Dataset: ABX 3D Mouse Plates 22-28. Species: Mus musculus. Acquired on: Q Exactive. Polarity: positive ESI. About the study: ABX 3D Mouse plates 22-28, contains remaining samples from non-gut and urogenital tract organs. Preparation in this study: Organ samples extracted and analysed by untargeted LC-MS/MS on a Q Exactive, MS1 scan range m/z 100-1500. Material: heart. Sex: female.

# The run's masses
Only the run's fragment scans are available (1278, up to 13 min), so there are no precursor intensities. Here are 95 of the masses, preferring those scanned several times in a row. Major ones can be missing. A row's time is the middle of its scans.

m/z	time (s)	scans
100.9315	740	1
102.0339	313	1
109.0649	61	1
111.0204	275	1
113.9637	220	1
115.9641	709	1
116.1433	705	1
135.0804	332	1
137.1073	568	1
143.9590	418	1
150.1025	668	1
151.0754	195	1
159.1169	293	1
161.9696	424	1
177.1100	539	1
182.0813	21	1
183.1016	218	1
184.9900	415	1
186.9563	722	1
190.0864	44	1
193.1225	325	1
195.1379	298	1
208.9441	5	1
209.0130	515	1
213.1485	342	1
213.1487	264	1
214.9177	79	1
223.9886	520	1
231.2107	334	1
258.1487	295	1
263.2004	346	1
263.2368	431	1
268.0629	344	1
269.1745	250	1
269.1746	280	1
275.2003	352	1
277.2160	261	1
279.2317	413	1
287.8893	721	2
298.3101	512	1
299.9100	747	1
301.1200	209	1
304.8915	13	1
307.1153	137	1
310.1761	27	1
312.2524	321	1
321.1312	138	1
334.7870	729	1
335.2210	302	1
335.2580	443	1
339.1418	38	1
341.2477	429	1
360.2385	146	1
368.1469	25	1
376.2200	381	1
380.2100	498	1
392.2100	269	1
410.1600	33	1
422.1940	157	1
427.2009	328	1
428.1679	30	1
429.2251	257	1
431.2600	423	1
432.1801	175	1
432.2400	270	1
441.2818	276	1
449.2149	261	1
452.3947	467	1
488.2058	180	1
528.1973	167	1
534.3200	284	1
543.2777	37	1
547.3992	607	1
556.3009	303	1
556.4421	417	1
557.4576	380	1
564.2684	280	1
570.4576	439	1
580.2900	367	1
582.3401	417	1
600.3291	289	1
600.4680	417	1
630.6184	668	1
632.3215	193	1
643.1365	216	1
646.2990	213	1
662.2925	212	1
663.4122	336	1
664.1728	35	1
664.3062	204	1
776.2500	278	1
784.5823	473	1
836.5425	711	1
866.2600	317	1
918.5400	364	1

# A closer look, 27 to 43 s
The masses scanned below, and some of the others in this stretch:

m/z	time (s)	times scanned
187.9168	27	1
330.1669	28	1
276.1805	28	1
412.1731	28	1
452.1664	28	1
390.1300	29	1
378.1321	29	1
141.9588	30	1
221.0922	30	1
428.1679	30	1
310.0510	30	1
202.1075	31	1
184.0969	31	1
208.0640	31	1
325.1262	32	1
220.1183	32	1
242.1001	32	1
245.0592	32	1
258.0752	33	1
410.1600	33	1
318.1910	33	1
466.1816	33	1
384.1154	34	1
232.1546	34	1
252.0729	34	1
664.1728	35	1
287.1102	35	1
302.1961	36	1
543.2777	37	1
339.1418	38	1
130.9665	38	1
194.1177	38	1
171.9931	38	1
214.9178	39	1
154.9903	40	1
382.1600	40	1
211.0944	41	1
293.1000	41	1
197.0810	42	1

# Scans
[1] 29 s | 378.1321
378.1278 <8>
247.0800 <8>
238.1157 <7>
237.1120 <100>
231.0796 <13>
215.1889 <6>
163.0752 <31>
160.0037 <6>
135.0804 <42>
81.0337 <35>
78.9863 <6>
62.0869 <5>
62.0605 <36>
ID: Fragments with one fitting formula: 135.0804 C9H11O+, 81.0337 C5H5O+, 62.0605 C2H8NO+. Candidate ion formulas, none certain: C14H24N3O7S+, score 0.09.

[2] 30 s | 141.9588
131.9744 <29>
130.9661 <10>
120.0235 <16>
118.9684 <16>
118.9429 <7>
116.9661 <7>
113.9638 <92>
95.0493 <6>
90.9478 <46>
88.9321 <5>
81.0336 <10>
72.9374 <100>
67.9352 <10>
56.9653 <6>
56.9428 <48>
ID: Likely inorganic or metal-containing ion. Confidence 0.80.

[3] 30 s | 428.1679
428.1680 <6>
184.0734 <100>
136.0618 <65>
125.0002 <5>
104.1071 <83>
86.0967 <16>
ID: Ion C16H31NO10P+, likely [M+H]+ of C16H30NO10P; structure open. Confidence 0.71. Likely class: Glycerophospholipids.
Fragment ions: m/z 86.0967 C5H12N+; m/z 104.1071 C5H14NO+; m/z 125.0002 C2H6O4P+; m/z 184.0734 C5H15NO4P+; m/z 428.1680 C16H31NO10P+ (precursor)
Structure candidates for C16H30NO10P [M+H]+, most likely first: CC(=O)OC(COC(=O)CCCCC(=O)O)COP(=O)([O-])OCC[N+](C)(C)C (in silico) (0.05); CC(=O)OCC(COP(=O)([O-])OCC[N+](C)(C)C)OC(=O)CCCCC(=O)O (in silico) (0.04); C[N+](C)(C)CCOP(=O)([O-])OCC(OC(=O)CCCCCCC(=O)O)C(=O)O (in silico) (0.03); other (0.88)

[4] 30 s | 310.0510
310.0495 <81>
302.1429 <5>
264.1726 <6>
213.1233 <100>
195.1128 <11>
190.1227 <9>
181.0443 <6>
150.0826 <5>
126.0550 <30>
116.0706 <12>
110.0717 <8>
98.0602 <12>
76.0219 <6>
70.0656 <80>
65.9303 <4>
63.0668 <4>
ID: Fragments with one fitting formula: 126.0550 C6H8NO2+, 98.0602 C5H8NO+, 70.0656 C4H8N+. Often a marker: 70.0656 (proline immonium); isomers are possible.

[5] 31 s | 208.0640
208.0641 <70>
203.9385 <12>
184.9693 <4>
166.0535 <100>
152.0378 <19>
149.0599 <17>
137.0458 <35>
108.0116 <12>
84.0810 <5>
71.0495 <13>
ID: Ion formula probably C7H14NO4S+. This ion alone may not settle the call. Confidence 0.61.
Fragment ions: m/z 71.0495 C4H7O+; m/z 84.0810 C5H10N+; m/z 108.0116 C2H6NO2S+; m/z 152.0378 C4H10NO3S+ (C3H4O lost); m/z 166.0535 C5H12NO3S+ (C2H2O lost); m/z 208.0641 C7H14NO4S+ (precursor)

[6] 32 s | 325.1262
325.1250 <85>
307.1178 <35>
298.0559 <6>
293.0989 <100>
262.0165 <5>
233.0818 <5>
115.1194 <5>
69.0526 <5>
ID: Ion formula probably C14H22NaO7+. This scan alone may not settle the call. Confidence 0.87.
Fragment ions: m/z 233.0818 C13H13O4+; m/z 293.0989 C13H18NaO6+ (CH4O lost); m/z 325.1250 C14H22NaO7+ (precursor)

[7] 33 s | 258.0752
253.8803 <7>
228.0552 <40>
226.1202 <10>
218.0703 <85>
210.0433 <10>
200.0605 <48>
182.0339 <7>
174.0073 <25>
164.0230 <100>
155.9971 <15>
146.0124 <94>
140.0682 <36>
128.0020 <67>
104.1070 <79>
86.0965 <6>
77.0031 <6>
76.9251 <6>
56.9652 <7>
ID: Fragments with one fitting formula: 104.1070 C5H14NO+, 86.0965 C5H12N+. Often a marker: 104.1070 (choline); isomers are possible.

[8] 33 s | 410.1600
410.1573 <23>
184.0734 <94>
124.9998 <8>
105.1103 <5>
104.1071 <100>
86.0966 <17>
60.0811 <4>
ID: Fragments with one fitting formula: 104.1071 C5H14NO+, 86.0966 C5H12N+. Often a marker: 104.1071 (choline); isomers are possible.

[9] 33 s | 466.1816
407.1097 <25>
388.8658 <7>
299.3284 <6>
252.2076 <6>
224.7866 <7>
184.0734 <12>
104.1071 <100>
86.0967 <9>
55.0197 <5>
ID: Tentatively the lipid LPC 9:1;O3 (C17H34NO10P, [M+Na]+). Confidence 0.78.
Fragment ions: m/z 86.0967 C5H12N+; m/z 104.1071 C5H14NO+; m/z 407.1097 C14H25NaO10P+ (C3H9N lost)

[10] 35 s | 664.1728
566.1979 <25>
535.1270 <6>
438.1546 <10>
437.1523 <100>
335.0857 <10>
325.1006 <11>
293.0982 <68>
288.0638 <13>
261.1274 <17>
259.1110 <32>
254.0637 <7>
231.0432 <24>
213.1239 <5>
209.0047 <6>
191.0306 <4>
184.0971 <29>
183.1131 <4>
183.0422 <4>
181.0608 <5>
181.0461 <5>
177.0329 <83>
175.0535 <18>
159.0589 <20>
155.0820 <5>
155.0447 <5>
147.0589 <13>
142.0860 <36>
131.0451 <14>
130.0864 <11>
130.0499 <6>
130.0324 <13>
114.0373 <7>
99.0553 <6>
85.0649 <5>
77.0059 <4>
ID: Neutral losses: H3PO4 to 566.1979. Fragments with one fitting formula: 155.0820 C7H11N2O2+, 130.0864 C6H12NO2+, 130.0499 C5H8NO3+, 99.0553 C4H7N2O+.

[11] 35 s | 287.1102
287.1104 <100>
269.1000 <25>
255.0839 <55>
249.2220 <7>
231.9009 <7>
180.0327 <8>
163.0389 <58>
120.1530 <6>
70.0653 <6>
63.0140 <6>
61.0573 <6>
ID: Neutral losses: H2O to 269.1000, CH4O to 255.0839. Fragments with one fitting formula: 70.0653 C4H8N+.

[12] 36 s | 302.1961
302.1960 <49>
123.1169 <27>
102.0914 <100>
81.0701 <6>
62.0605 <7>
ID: Tentatively CC1(C)CC(OC(=O)CCC(=O)O)CC(C)(C)N1CCO (C15H27NO5, [M+H]+). Confidence 0.66.
Fragment ions: m/z 62.0605 C2H8NO+; m/z 81.0701 C6H9+; m/z 102.0914 C5H12NO+; m/z 123.1169 C9H15+; m/z 302.1960 C15H28NO5+ (precursor)
Structure candidates for C15H27NO5 [M+H]+, most likely first: CC1(C)CC(OC(=O)CCC(=O)O)CC(C)(C)N1CCO (0.66); CC1(C)CC(O)CC(C)(C)N1CCOC(=O)CCC(=O)O (0.05); CCON1C(C)(C)CC(OC(=O)CCC(=O)O)CC1(C)C (0.04); CC(O)N1C(C)(C)CC(OC(=O)CCC(=O)O)CC1(C)C (0.03); other (0.22)

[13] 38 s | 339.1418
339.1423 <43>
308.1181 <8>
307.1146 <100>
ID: Ion formula probably C15H24NaO7+. This scan alone may not settle the call. Confidence 0.69.
Fragment ions: m/z 307.1146 C14H20NaO6+ (CH4O lost); m/z 339.1423 C15H24NaO7+ (precursor)

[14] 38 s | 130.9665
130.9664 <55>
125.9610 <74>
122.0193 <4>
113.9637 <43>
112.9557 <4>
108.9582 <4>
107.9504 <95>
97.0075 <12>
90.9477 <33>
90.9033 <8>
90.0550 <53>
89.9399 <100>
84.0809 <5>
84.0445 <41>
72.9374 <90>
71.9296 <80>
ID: Reads as iron adduct ion (FeC2H5NO2+). Confidence 0.97.

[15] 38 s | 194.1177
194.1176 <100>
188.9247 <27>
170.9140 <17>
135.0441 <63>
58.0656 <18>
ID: Tentatively (4-carboxyphenyl)methyl-trimethylazanium, C[N+](C)(C)Cc1ccc(C(=O)O)cc1 or a related isomer (C11H16NO2, [M]+). Confidence 0.52. Likely class: Benzene and substituted derivatives.
Fragment ions: m/z 58.0656 C3H8N+; m/z 135.0441 C8H7O2+ (C3H9N lost); m/z 194.1176 C11H16NO2+ (precursor)
Structure candidates for C11H16NO2 [M]+, most likely first: (4-carboxyphenyl)methyl-trimethylazanium, C[N+](C)(C)Cc1ccc(C(=O)O)cc1 (0.39); (3-carboxyphenyl)methyl-trimethylazanium, C[N+](C)(C)Cc1cccc(C(=O)O)c1 (0.03); other (0.58)

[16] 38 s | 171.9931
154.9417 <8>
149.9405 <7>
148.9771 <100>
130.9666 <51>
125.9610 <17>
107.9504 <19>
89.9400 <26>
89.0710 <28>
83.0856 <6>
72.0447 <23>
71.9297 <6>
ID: Likely inorganic or metal-containing ion. Confidence 0.80.

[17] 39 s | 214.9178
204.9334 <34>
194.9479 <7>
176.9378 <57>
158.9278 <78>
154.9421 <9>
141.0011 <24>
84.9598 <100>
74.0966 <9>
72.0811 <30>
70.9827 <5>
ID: Likely inorganic or metal-containing ion. Confidence 0.80.

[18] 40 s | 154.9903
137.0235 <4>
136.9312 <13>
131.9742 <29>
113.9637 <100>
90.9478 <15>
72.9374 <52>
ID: Likely inorganic or metal-containing ion. Confidence 0.80.

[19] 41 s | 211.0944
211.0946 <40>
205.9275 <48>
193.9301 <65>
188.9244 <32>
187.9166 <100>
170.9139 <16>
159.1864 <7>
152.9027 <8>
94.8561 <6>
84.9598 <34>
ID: Likely inorganic or metal-containing ion. Confidence 0.80.

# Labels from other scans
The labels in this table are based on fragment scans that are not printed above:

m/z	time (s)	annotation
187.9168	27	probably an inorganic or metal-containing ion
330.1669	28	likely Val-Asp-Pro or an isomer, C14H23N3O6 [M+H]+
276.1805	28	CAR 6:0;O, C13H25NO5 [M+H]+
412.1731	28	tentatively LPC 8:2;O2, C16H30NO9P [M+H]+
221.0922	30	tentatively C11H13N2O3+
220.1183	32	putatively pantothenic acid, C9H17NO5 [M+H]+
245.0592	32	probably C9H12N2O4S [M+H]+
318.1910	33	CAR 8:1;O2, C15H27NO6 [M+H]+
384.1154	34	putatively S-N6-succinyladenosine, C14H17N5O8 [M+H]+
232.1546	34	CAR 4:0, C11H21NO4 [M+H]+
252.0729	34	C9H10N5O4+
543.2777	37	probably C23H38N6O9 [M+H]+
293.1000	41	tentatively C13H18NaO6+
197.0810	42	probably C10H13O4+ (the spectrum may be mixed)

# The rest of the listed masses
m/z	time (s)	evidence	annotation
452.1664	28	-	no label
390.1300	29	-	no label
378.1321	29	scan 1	no label
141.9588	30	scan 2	probably an inorganic or metal-containing ion
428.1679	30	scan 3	probably C16H30NO10P [M+H]+
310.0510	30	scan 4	no label
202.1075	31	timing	probably [M+H-H2O]+ of the molecule that gives 220.1183 (putatively pantothenic acid)
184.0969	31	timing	probably [M+H-2H2O]+ of the molecule that gives 220.1183 (putatively pantothenic acid)
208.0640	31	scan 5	tentatively C7H14NO4S+
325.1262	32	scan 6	tentatively C14H22NaO7+
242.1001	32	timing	probably [M+Na]+ of the molecule that gives 220.1183 (putatively pantothenic acid)
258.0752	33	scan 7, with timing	probably [M+K]+ of the molecule that gives 220.1183 (putatively pantothenic acid)
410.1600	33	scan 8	no label
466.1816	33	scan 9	tentatively LPC 9:1;O3, C17H34NO10P [M+Na]+
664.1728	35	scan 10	no label
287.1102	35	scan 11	no label
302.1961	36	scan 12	tentatively CC1(C)CC(OC(=O)CCC(=O)O)CC(C)(C)N1CCO, C15H27NO5 [M+H]+, usually a lab contaminant
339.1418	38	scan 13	tentatively C15H24NaO7+
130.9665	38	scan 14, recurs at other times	probably an iron adduct ion (perhaps background, or a peak's tail)
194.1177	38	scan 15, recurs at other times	tentatively (4-carboxyphenyl)methyl-trimethylazanium or an isomer, C11H16NO2 [M]+, usually a lab contaminant (perhaps background, or a peak's tail)
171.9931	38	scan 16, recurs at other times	probably an inorganic or metal-containing ion (perhaps background, or a peak's tail)
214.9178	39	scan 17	probably an inorganic or metal-containing ion
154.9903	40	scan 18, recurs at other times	probably an inorganic or metal-containing ion (perhaps background, or a peak's tail)
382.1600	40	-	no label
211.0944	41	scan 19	probably an inorganic or metal-containing ion

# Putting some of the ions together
- At 32 s, 5 masses probably come from one molecule, putatively pantothenic acid (C9H17NO5): 220.1183 [M+H]+, 242.1001 [M+Na]+, 258.0752 [M+K]+, 202.1075 [M+H-H2O]+ and 184.0969 [M+H-2H2O]+.